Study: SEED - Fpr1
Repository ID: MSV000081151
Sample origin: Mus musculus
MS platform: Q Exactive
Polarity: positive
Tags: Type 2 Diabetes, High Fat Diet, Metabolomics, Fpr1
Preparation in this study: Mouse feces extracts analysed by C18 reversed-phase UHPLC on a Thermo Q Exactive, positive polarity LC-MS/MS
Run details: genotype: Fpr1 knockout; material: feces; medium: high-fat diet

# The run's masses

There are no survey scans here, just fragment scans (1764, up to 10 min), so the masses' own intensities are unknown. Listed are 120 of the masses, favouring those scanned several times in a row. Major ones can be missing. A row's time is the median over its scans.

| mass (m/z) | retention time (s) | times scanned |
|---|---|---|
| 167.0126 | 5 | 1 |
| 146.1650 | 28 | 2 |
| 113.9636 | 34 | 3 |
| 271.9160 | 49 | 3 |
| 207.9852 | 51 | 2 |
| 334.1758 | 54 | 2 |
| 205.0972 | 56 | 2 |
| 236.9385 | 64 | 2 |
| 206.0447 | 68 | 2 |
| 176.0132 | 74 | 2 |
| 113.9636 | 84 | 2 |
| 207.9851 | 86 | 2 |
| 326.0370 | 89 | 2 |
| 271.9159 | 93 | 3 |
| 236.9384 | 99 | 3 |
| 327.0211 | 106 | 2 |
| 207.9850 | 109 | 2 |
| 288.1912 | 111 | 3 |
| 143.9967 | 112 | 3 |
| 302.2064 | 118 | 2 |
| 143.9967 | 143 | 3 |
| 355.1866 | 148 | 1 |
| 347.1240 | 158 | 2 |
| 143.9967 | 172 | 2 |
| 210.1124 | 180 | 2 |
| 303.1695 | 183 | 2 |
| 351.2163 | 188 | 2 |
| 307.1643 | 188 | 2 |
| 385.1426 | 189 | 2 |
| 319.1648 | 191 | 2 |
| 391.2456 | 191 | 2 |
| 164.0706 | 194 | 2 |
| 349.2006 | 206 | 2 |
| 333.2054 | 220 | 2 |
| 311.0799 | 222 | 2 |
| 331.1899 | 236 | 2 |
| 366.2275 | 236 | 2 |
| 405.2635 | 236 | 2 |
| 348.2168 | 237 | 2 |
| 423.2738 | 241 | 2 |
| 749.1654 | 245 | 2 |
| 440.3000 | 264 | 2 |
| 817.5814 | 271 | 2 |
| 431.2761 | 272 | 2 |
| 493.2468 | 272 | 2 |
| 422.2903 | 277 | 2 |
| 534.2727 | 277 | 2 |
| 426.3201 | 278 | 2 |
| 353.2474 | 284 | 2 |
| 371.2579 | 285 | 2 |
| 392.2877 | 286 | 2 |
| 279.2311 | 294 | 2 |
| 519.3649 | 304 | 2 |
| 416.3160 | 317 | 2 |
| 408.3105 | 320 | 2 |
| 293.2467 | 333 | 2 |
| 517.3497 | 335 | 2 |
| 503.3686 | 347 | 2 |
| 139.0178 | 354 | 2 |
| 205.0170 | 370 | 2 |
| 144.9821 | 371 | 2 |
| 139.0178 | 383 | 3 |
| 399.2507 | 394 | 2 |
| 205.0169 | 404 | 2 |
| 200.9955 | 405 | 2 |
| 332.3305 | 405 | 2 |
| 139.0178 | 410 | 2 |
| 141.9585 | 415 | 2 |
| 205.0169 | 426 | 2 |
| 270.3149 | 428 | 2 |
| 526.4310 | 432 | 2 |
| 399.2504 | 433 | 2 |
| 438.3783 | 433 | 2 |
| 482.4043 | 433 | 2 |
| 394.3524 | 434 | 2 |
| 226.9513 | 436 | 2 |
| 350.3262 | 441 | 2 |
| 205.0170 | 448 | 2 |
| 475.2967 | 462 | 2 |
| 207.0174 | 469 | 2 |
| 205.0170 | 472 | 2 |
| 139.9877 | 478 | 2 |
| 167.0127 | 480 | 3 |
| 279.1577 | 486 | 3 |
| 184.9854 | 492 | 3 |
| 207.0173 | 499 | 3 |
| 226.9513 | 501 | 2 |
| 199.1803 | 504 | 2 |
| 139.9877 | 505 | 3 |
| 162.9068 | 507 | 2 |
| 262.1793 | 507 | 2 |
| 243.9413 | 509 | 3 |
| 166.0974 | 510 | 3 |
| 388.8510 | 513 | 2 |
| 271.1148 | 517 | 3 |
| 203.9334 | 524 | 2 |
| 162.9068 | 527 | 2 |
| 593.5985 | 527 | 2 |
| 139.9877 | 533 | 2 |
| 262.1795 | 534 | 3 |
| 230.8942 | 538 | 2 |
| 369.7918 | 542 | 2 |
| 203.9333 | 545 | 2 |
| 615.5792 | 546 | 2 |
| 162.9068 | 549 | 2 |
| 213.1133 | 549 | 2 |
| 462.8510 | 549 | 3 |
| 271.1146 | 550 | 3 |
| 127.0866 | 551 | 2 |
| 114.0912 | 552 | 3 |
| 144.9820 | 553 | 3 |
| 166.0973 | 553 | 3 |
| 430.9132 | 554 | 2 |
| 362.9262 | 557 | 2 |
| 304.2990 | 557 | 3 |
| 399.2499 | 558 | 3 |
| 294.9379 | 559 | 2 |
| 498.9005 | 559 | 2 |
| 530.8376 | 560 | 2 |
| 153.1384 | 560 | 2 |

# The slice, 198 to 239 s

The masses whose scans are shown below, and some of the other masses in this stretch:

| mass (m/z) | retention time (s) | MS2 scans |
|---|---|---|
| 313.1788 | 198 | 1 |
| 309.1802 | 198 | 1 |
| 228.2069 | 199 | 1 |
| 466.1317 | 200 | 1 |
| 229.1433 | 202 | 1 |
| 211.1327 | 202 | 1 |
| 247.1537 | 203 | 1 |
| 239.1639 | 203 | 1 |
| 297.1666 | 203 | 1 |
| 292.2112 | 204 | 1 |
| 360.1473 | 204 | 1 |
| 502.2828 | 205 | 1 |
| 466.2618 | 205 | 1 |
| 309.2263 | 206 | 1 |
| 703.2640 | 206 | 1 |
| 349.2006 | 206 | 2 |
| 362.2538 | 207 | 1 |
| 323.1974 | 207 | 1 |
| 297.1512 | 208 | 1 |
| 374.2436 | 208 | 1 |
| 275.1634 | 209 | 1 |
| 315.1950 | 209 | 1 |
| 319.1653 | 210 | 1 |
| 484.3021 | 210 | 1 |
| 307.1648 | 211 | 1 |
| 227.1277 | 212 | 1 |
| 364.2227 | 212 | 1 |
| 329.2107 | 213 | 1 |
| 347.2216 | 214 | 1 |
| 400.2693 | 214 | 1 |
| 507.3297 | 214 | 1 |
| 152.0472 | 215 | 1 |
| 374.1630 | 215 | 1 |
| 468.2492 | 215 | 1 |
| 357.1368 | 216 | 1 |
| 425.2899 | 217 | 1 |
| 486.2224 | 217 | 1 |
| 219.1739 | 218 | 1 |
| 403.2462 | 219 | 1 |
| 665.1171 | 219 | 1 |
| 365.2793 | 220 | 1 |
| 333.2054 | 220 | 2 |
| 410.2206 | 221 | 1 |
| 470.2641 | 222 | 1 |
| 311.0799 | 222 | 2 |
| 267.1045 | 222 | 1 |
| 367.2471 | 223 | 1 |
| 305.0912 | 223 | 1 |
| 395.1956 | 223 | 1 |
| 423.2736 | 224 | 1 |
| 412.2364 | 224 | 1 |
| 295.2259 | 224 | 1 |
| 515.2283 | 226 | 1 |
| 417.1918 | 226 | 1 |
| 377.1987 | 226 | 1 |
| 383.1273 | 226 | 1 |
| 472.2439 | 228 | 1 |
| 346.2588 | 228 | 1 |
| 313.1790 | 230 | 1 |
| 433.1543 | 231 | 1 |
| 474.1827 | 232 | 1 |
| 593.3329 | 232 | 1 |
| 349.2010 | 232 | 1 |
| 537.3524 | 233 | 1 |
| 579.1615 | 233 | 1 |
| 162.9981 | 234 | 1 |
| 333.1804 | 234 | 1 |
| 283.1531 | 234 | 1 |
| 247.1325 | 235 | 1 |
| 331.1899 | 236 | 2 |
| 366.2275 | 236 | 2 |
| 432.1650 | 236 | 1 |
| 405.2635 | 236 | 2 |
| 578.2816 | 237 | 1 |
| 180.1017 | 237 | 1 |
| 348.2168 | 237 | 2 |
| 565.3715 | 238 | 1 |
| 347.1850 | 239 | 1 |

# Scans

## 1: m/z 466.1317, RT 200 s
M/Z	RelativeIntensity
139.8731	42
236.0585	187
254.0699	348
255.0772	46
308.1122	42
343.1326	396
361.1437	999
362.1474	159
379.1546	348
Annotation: Formula candidates: C25H24NO6S+ 0.44.

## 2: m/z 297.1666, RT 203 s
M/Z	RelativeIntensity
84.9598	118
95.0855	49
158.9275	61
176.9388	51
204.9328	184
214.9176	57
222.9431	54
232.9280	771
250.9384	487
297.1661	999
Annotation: Ion formula C14H26NaO5+; adduct and structure open. Another ion of the same compound would help confirm this. Much of the strong signal is not assigned to this ion.

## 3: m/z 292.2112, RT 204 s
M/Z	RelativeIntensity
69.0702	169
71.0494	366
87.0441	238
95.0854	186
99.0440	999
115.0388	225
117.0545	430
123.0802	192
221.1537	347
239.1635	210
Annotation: Tentatively the lipid FA 14:1;O3 (C14H26O5, [M+NH4]+). Estimated probability 0.72.
Fragment ions: 239.1635: C14H23O3+ (2 H2O + NH3 lost) | 221.1537: C14H21O2+ | 123.0802: C8H11O+ | 117.0545: C5H9O3+ | 115.0388: C5H7O3+ | 99.0440: C5H7O2+ | 95.0854: C7H11+ | 87.0441: C4H7O2+ | 71.0494: C4H7O+ | 69.0702: C5H9+

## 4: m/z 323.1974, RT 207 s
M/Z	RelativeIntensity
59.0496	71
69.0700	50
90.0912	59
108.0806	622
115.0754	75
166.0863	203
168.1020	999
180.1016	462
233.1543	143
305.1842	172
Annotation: Best ion formula, uncertain: C17H27N2O4+. Estimated probability 0.64.
Fragment ions: 233.1543: C15H21O2+ (C2H6N2O2 lost) | 180.1016: C10H14NO2+ | 168.1020: C9H14NO2+ | 166.0863: C9H12NO2+ | 115.0754: C6H11O2+ | 108.0806: C7H10N+ | 90.0912: C4H12NO+ | 69.0700: C5H9+ | 59.0496: C3H7O+

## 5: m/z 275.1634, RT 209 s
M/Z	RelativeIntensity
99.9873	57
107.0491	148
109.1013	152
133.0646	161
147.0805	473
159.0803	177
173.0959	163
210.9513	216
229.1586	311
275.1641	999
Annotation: [M+H]+ of C17H22O3; best candidate, uncertain: Podocarpic acid, CC1(C(=O)O)CCCC2(C)c3cc(O)ccc3CCC12. Estimated probability 0.61. Likely class: Prenol lipids.
Candidates for C17H22O3 [M+H]+, with the chance of each: Podocarpic acid, CC1(C(=O)O)CCCC2(C)c3cc(O)ccc3CCC12, p=61% | 13-Hydroxy-8,11,13-podocarpatrien-18-oic acid, CC1(C(=O)O)CCCC2(C)c3ccc(O)cc3CCC12, p=9% | CC12CCC(=O)C=C1CCC1C2=CCCC1(C)C(=O)O, p=7% | something else, p=23%
Fragment ions: 275.1641: precursor | 229.1586: C16H21O+ (CH2O2 lost) | 173.0959: C12H13O+ | 159.0803: C11H11O+ | 147.0805: C10H11O+ | 133.0646: C9H9O+ | 109.1013: C8H13+ | 107.0491: C7H7O+

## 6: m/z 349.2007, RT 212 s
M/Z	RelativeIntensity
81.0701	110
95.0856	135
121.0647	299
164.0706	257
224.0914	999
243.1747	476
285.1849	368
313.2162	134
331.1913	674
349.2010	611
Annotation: Likely formula C20H28O5 ([M+H]+, ion C20H29O5+). Estimated probability 0.83.
Fragment ions: 349.2010: precursor | 331.1913: C20H27O4+ (H2O lost) | 285.1849: C19H25O2+ (CH2O2 + H2O lost) | 243.1747: C17H23O+ | 121.0647: C8H9O+ | 95.0856: C7H11+ | 81.0701: C6H9+

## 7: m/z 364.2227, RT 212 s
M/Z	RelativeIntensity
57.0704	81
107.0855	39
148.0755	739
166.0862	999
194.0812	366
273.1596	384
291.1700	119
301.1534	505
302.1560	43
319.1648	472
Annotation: Formula candidates: C19H30N3O4+ 0.59. The first would be C19H29N3O4 as [M+H]+. If C19H30N3O4+: peaks explained: 319.1648 C17H23N2O4+, 301.1534 C17H21N2O3+, 291.1700 C16H23N2O3+, 273.1596 C16H21N2O2+, 194.0812 C10H12NO3+, 166.0862 C9H12NO2+, 148.0755 C9H10NO+, 57.0704 C4H9+. Precursor loses C2H7N to 319.1648, C3H9NO2 to 273.1596.

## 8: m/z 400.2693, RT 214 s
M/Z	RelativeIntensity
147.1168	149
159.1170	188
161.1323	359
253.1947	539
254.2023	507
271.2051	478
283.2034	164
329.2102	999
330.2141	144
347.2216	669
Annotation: [M+NH4]+ of C21H34O6; a weak lead is CC12CCC(O)CC1CCC1C2C(O)CC2(C)C1CCC2(O)C(O)C(=O)O or something close to it. Estimated probability 0.52. Likely class: Steroids and steroid derivatives.
Candidates for C21H34O6 [M+NH4]+, with the chance of each: CC12CCC(O)CC1CCC1C2C(O)CC2(C)C1CCC2(O)C(O)C(=O)O, p=37% | something else, p=63%
Fragment ions: 347.2216: C21H31O4+ (2 H2O + NH3 lost) | 329.2102: C21H29O3+ | 271.2051: C19H27O+ | 254.2023: C19H26+• | 253.1947: C19H25+ | 161.1323: C12H17+ | 159.1170: C12H15+ | 147.1168: C11H15+

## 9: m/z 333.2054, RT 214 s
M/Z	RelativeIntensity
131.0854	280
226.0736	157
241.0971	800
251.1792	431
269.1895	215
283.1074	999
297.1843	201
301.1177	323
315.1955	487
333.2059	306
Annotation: Likely formula C20H28O4 ([M+H]+, ion C20H29O4+).

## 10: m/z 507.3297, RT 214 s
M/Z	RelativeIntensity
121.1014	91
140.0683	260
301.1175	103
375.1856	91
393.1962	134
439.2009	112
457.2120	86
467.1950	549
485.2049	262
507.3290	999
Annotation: Small ions: 121.1014 C9H13+.

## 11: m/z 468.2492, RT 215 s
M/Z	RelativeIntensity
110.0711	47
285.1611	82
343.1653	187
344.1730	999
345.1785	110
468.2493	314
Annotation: Best ion formula, uncertain: C26H34N3O5+. The call may need more than this one scan. Estimated probability 0.59.
Fragment ions: 468.2493: precursor | 344.1730: C19H24N2O4+• | 343.1653: C19H23N2O4+ | 110.0711: C5H8N3+

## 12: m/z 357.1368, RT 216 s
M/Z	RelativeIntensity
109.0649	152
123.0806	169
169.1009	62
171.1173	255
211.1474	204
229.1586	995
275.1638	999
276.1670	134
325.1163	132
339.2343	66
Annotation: Best ion formula, uncertain: C17H25O6S+. Another ion of the same compound would help confirm this. Estimated probability 0.86.
Fragment ions: 275.1638: C17H23O3+ (H2O3S lost) | 229.1586: C16H21O+ | 211.1474: C16H19+ | 171.1173: C13H15+ | 169.1009: C13H13+ | 123.0806: C8H11O+ | 109.0649: C7H9O+

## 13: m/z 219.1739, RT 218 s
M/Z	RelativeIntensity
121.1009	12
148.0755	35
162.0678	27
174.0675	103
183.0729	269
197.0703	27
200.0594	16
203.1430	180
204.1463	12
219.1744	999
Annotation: Best ion formula, uncertain: C15H23O+. May be an in-source fragment.

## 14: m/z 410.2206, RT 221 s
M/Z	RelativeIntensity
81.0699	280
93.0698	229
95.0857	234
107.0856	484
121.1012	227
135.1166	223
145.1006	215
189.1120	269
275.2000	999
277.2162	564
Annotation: Small ions: 145.1006 C11H13+, 135.1166 C10H15+, 121.1012 C9H13+, 107.0856 C8H11+, 95.0857 C7H11+, 93.0698 C7H9+, 81.0699 C6H9+.

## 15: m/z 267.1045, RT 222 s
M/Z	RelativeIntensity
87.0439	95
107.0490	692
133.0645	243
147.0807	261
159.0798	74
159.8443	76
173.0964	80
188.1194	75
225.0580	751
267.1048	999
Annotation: Best ion formula, uncertain: C14H19O3S+. Estimated probability 0.68.
Fragment ions: 267.1048: precursor | 225.0580: C11H13O3S+ (C3H6 lost) | 188.1194: C13H16O+• | 173.0964: C12H13O+ (C2H6O2S lost) | 159.0798: C11H11O+ | 147.0807: C10H11O+ | 133.0645: C9H9O+ | 107.0490: C7H7O+ | 87.0439: C4H7O2+

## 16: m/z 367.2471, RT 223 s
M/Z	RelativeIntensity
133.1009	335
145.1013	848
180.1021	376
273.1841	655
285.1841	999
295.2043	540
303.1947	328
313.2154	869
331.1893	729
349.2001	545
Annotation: Likely formula C21H34O5 ([M+H]+, ion C21H35O5+). Estimated probability 0.84.
Candidates for C21H34O5 [M+H]+, with the chance of each: Cortolone, CC12CCC(O)CC1CCC1C2C(=O)CC2(C)C1CCC2(O)C(O)CO, p=49% | something else, p=51%
Fragment ions: 313.2154: C21H29O2+ (3 H2O lost) | 303.1947: C19H27O3+ | 295.2043: C21H27O+ | 285.1841: C19H25O2+ | 273.1841: C18H25O2+ | 145.1013: C11H13+ | 133.1009: C10H13+

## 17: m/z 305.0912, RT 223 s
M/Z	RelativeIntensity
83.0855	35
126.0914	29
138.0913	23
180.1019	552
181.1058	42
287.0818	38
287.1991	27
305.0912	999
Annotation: Small ions: 126.0914 C7H12NO+, 83.0855 C6H11+.

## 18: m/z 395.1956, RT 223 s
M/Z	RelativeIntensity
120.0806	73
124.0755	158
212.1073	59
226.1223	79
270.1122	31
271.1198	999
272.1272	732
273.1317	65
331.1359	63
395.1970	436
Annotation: Best ion formula, uncertain: C23H27N2O4+. Estimated probability 0.81.
Fragment ions: 395.1970: precursor | 272.1272: C16H18NO3+ | 271.1198: C16H17NO3+• | 226.1223: C15H16NO+ | 212.1073: C14H14NO+ | 124.0755: C7H10NO+ | 120.0806: C8H10N+

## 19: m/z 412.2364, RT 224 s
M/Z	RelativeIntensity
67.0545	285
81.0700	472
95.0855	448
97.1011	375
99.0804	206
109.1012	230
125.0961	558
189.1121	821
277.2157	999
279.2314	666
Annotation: Best ion formula, uncertain: C18H38NO7S+. Estimated probability 0.72.
Fragment ions: 189.1121: C9H17O4+ | 125.0961: C8H13O+ | 109.1012: C8H13+ | 99.0804: C6H11O+ | 97.1011: C7H13+ | 95.0855: C7H11+ | 81.0700: C6H9+ | 67.0545: C5H7+

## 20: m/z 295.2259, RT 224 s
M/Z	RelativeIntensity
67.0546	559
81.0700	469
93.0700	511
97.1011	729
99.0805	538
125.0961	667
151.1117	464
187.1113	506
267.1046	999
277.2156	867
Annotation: Ion formula C18H31O3+; adduct and structure open. Estimated probability 0.91.
Fragment ions: 277.2156: C18H29O2+ (H2O lost) | 151.1117: C10H15O+ | 125.0961: C8H13O+ | 99.0805: C6H11O+ | 97.1011: C7H13+ | 93.0700: C7H9+ | 81.0700: C6H9+ | 67.0546: C5H7+

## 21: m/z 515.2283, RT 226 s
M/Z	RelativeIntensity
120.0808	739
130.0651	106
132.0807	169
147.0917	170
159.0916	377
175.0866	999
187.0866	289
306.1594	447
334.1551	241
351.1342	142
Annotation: Likely NC(Cc1ccccc1)C(=O)NC(Cc1c[nH]c2ccccc12)C(=O)NC(Cc1ccc(O)cc1)C(=O)O or a close isomer (C29H30N4O5, [M+H]+). Estimated probability 0.78. Likely class: Polypeptides.
Fragment ions: 351.1342: C20H19N2O4+ | 334.1551: C20H20N3O2+ | 306.1594: C19H20N3O+ | 187.0866: C11H11N2O+ | 175.0866: C10H11N2O+ | 159.0916: C10H11N2+ | 147.0917: C9H11N2+ | 132.0807: C9H10N+ | 130.0651: C9H8N+ | 120.0808: C8H10N+

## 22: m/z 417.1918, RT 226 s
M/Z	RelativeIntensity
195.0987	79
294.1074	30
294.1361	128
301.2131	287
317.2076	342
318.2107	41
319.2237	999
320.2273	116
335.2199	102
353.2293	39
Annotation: Best ion formula, uncertain: C18H34NaO7S+. Estimated probability 0.66.
Candidates for C18H34O7S [M+Na]+, with the chance of each: 8-(3-octyloxiran-2-yl)-8-sulfooctaneperoxoic acid, CCCCCCCCC1OC1C(CCCCCCC(=O)OO)S(=O)(=O)O, p=8% | 9-(3-heptyloxiran-2-yl)-9-sulfononaneperoxoic acid, CCCCCCCC1OC1C(CCCCCCCC(=O)OO)S(=O)(=O)O, p=7% | 10-hydroxy-11-(3-pentyloxiran-2-yl)-9-sulfoundecanoic acid, CCCCCC1OC1CC(O)C(CCCCCCCC(=O)O)S(=O)(=O)O, p=6% | something else, p=79%
Fragment ions: 335.2199: C18H32NaO4+ (H2O3S lost) | 319.2237: C18H32NaO3+ (H2O4S lost) | 195.0987: C9H16NaO3+

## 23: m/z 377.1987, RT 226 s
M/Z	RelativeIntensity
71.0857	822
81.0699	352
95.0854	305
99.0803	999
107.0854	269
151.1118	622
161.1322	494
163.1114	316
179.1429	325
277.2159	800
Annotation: Formula candidates: C21H30ClN2O2+ 0.46; C20H30N2O3P+ 0.20. Small ions: 161.1322 C12H17+, 151.1118 C10H15O+, 107.0854 C8H11+, 99.0803 C6H11O+, 95.0854 C7H11+, 81.0699 C6H9+, 71.0857 C5H11+.

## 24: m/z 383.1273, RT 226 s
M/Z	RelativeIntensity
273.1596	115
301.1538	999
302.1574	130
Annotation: Formula candidates: C17H23N2O6S+ 0.32.

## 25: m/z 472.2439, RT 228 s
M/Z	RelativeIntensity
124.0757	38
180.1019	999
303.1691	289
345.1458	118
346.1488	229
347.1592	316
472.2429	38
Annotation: Formula candidates: C25H34N3O6+ 0.25.

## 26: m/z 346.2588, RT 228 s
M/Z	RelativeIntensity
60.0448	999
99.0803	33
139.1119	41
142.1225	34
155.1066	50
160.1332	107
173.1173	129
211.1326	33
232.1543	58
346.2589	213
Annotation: Ion formula C18H36NO5+; adduct and structure open. This scan alone may not settle the call. Estimated probability 0.93.
Fragment ions: 346.2589: precursor | 232.1543: C11H22NO4+ | 173.1173: C9H17O3+ | 160.1332: C8H18NO2+ | 155.1066: C9H15O2+ | 139.1119: C9H15O+

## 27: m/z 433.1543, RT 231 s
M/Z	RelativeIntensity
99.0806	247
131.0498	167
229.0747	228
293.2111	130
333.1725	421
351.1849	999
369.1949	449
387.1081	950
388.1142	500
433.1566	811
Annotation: Small ions: 99.0806 C6H11O+.

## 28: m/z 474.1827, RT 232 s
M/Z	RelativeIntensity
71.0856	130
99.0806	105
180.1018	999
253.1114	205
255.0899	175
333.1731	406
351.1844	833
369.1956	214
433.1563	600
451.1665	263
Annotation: Small ions: 99.0806 C6H11O+, 71.0856 C5H11+.

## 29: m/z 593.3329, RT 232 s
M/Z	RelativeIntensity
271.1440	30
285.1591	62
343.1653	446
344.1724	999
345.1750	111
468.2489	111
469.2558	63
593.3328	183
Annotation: Likely formula C33H44N4O6 ([M+H]+, ion C33H45N4O6+). Estimated probability 0.74. Likely class: Tetrapyrroles and derivatives.
Candidates for C33H44N4O6 [M+H]+, with the chance of each: CCC1=C(C)C(Cc2[nH]c(C=C3N=C(CC4NC(=O)C(C)C4CC)C(C)=C3CCC(=O)O)c(CCC(=O)O)c2C)NC1=O (in silico), p=16% | something else, p=84%
Fragment ions: 593.3328: precursor | 468.2489: C26H34N3O5+ | 344.1724: C19H24N2O4+• | 343.1653: C19H23N2O4+ | 285.1591: C17H21N2O2+

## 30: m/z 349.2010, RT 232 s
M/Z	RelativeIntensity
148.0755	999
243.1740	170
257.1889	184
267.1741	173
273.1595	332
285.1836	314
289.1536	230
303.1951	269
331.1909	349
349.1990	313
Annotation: Likely formula C20H28O5 ([M+H]+, ion C20H29O5+). Estimated probability 0.96.
Candidates for C20H28O5 [M+H]+, with the chance of each: Gibberellin A53, C=C1CC23CC1(O)CCC2C1(C)CCCC(C)(C(=O)O)C1C3C(=O)O, p=8% | C=C1CC(=O)C2C(C)(C(=O)O)CCCC2(C)C1CCC(C)=CC(=O)O, p=3% | something else, p=89%
Fragment ions: 349.1990: precursor | 331.1909: C20H27O4+ (H2O lost) | 303.1951: C19H27O3+ (CH2O2 lost) | 285.1836: C19H25O2+ (CH2O2 + H2O lost) | 267.1741: C19H23O+ | 257.1889: C18H25O+ (C2H4O4 lost) | 243.1740: C17H23O+

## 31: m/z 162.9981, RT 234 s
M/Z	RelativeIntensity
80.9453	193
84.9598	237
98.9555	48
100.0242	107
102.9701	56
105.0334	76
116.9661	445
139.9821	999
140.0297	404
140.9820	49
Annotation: Reads as inorganic or metal-containing ion. Estimated probability 0.80.

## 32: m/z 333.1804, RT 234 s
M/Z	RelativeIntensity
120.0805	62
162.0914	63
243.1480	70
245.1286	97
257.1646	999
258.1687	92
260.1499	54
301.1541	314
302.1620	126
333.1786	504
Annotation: Formula candidates: C18H25N2O4+ 0.61. The first would be C18H24N2O4 as [M+H]+. If C18H25N2O4+: fragments: 301.1541 C17H21N2O3+, 257.1646 C16H21N2O+, 245.1286 C14H17N2O2+, 243.1480 C15H19N2O+, 162.0914 C10H12NO+, 120.0805 C8H10N+. Precursor loses CH4O to 301.1541.

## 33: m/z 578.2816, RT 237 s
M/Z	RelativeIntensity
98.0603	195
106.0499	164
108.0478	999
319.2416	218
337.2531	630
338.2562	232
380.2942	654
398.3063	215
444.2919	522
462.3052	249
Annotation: Small ions: 106.0499 C3H8NO3+, 98.0603 C5H8NO+.

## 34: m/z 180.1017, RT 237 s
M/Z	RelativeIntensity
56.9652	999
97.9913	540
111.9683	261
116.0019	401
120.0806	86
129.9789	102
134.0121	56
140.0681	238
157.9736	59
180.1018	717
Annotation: Ion formula C10H14NO2+; adduct and structure open. This scan alone may not settle the call. Much of the strong signal is not assigned to this ion.

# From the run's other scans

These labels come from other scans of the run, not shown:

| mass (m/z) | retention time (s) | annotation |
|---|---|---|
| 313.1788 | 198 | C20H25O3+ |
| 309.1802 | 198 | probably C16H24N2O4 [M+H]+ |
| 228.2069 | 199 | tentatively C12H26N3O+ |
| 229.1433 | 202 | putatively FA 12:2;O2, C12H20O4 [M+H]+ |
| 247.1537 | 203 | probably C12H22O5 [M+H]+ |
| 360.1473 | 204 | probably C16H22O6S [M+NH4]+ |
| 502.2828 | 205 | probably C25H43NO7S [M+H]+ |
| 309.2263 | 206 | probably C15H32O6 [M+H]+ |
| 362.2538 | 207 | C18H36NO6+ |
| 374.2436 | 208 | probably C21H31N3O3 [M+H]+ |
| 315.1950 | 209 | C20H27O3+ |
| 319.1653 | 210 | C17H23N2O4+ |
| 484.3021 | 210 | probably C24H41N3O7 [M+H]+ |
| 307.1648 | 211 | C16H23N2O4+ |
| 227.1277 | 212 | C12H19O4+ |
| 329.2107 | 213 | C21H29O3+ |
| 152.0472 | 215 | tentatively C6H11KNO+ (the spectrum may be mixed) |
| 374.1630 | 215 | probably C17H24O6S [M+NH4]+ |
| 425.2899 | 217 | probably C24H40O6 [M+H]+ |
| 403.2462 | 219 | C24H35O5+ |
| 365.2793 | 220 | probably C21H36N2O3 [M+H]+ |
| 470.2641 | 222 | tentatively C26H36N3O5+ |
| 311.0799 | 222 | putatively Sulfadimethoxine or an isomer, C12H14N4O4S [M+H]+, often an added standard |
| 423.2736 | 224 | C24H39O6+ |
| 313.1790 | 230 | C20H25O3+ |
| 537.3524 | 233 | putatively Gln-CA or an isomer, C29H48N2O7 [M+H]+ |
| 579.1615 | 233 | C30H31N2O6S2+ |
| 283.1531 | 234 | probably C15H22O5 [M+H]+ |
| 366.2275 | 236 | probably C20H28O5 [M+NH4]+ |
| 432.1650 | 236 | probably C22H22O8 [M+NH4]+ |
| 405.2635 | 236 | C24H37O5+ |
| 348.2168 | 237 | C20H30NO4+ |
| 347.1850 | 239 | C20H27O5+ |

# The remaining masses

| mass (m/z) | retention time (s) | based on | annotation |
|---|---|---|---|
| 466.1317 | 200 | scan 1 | no label |
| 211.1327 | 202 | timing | probably [M+H-H2O]+ of the molecule that gives 229.1433 (putatively FA 12:2;O2) |
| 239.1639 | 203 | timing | probably [M+H-2H2O]+ of the molecule that gives 292.2112 (tentatively FA 14:1;O3) |
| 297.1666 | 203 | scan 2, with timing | probably [M+Na]+ of the molecule that gives 292.2112 (tentatively FA 14:1;O3) |
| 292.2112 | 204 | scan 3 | tentatively FA 14:1;O3, C14H26O5 [M+NH4]+ |
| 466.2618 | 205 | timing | probably [M+H-2H2O]+ of the molecule that gives 502.2828 (C25H43NO7S) |
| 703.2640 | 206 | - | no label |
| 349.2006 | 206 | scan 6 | probably C20H28O5 [M+H]+ |
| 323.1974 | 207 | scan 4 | tentatively C17H27N2O4+ |
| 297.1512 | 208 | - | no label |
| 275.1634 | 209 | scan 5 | tentatively Podocarpic acid, C17H22O3 [M+H]+ |
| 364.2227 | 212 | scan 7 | no label |
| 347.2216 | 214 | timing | probably [M+H-2H2O]+ of the molecule that gives 400.2693 (C21H34O6) |
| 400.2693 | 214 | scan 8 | tentatively CC12CCC(O)CC1CCC1C2C(O)CC2(C)C1CCC2(O)C(O)C(=O)O or an isomer, C21H34O6 [M+NH4]+ |
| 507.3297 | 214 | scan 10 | no label |
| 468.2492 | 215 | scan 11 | tentatively C26H34N3O5+ |
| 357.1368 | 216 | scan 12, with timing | probably [M+H]+ of the molecule that gives 374.1630 (C17H24O6S) |
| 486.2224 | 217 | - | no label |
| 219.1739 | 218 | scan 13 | tentatively C15H23O+ |
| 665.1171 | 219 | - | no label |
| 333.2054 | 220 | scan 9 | probably C20H28O4 [M+H]+ |
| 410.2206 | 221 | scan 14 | no label |
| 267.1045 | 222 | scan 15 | tentatively C14H19O3S+ |
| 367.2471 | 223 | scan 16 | probably C21H34O5 [M+H]+ |
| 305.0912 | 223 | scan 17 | no label |
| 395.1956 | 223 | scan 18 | tentatively C23H27N2O4+ |
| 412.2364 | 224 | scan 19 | tentatively C18H38NO7S+ |
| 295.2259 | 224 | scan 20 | C18H31O3+ |
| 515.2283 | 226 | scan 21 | likely NC(Cc1ccccc1)C(=O)NC(Cc1c[nH]c2ccccc12)C(=O)NC(Cc1ccc(O)cc1)C(=O)O or an isomer, C29H30N4O5 [M+H]+ |
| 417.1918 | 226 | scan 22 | tentatively C18H34NaO7S+ |
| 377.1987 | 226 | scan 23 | no label |
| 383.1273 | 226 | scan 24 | no label |
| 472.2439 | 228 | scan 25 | no label |
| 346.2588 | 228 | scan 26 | probably C18H36NO5+ |
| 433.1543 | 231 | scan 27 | no label |
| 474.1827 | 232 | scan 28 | no label |
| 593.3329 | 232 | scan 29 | probably C33H44N4O6 [M+H]+ |
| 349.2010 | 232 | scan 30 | probably C20H28O5 [M+H]+ |
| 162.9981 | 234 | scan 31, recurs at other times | probably an inorganic or metal-containing ion (perhaps background, or a peak's tail) |
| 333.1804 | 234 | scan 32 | no label |
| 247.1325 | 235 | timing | probably [M+H-2H2O]+ of the molecule that gives 283.1531 (C15H22O5) |
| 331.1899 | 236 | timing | probably [M+H-H2O]+ of the molecule that gives 349.2010 (C20H28O5) |
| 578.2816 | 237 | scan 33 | no label |
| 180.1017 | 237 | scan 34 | probably C10H14NO2+ (the spectrum may be mixed) |
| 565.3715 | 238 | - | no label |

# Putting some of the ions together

- At 202 s, 2 masses probably come from one molecule, putatively FA 12:2;O2 (C12H20O4): 229.1433 [M+H]+ and 211.1327 [M+H-H2O]+.
- At 204 s, 3 masses probably come from one molecule, tentatively FA 14:1;O3 (C14H26O5): 292.2112 [M+NH4]+, 297.1666 [M+Na]+ and 239.1639 [M+H-2H2O]+.
- At 205 s, 2 masses probably come from one molecule, C25H43NO7S: 502.2828 [M+H]+ and 466.2618 [M+H-2H2O]+.
- At 214 s, 2 masses probably come from one molecule, tentatively CC12CCC(O)CC1CCC1C2C(O)CC2(C)C1CCC2(O)C(O)C(=O)O or an isomer (C21H34O6): 400.2693 [M+NH4]+ and 347.2216 [M+H-2H2O]+.
- At 215 s, 2 masses probably come from one molecule, C17H24O6S: 374.1630 [M+NH4]+ and 357.1368 [M+H]+.
- At 232 s, 2 masses probably come from one molecule, C20H28O5: 349.2010 [M+H]+ and 331.1899 [M+H-H2O]+.
- At 234 s, 2 masses probably come from one molecule, C15H22O5: 283.1531 [M+H]+ and 247.1325 [M+H-2H2O]+.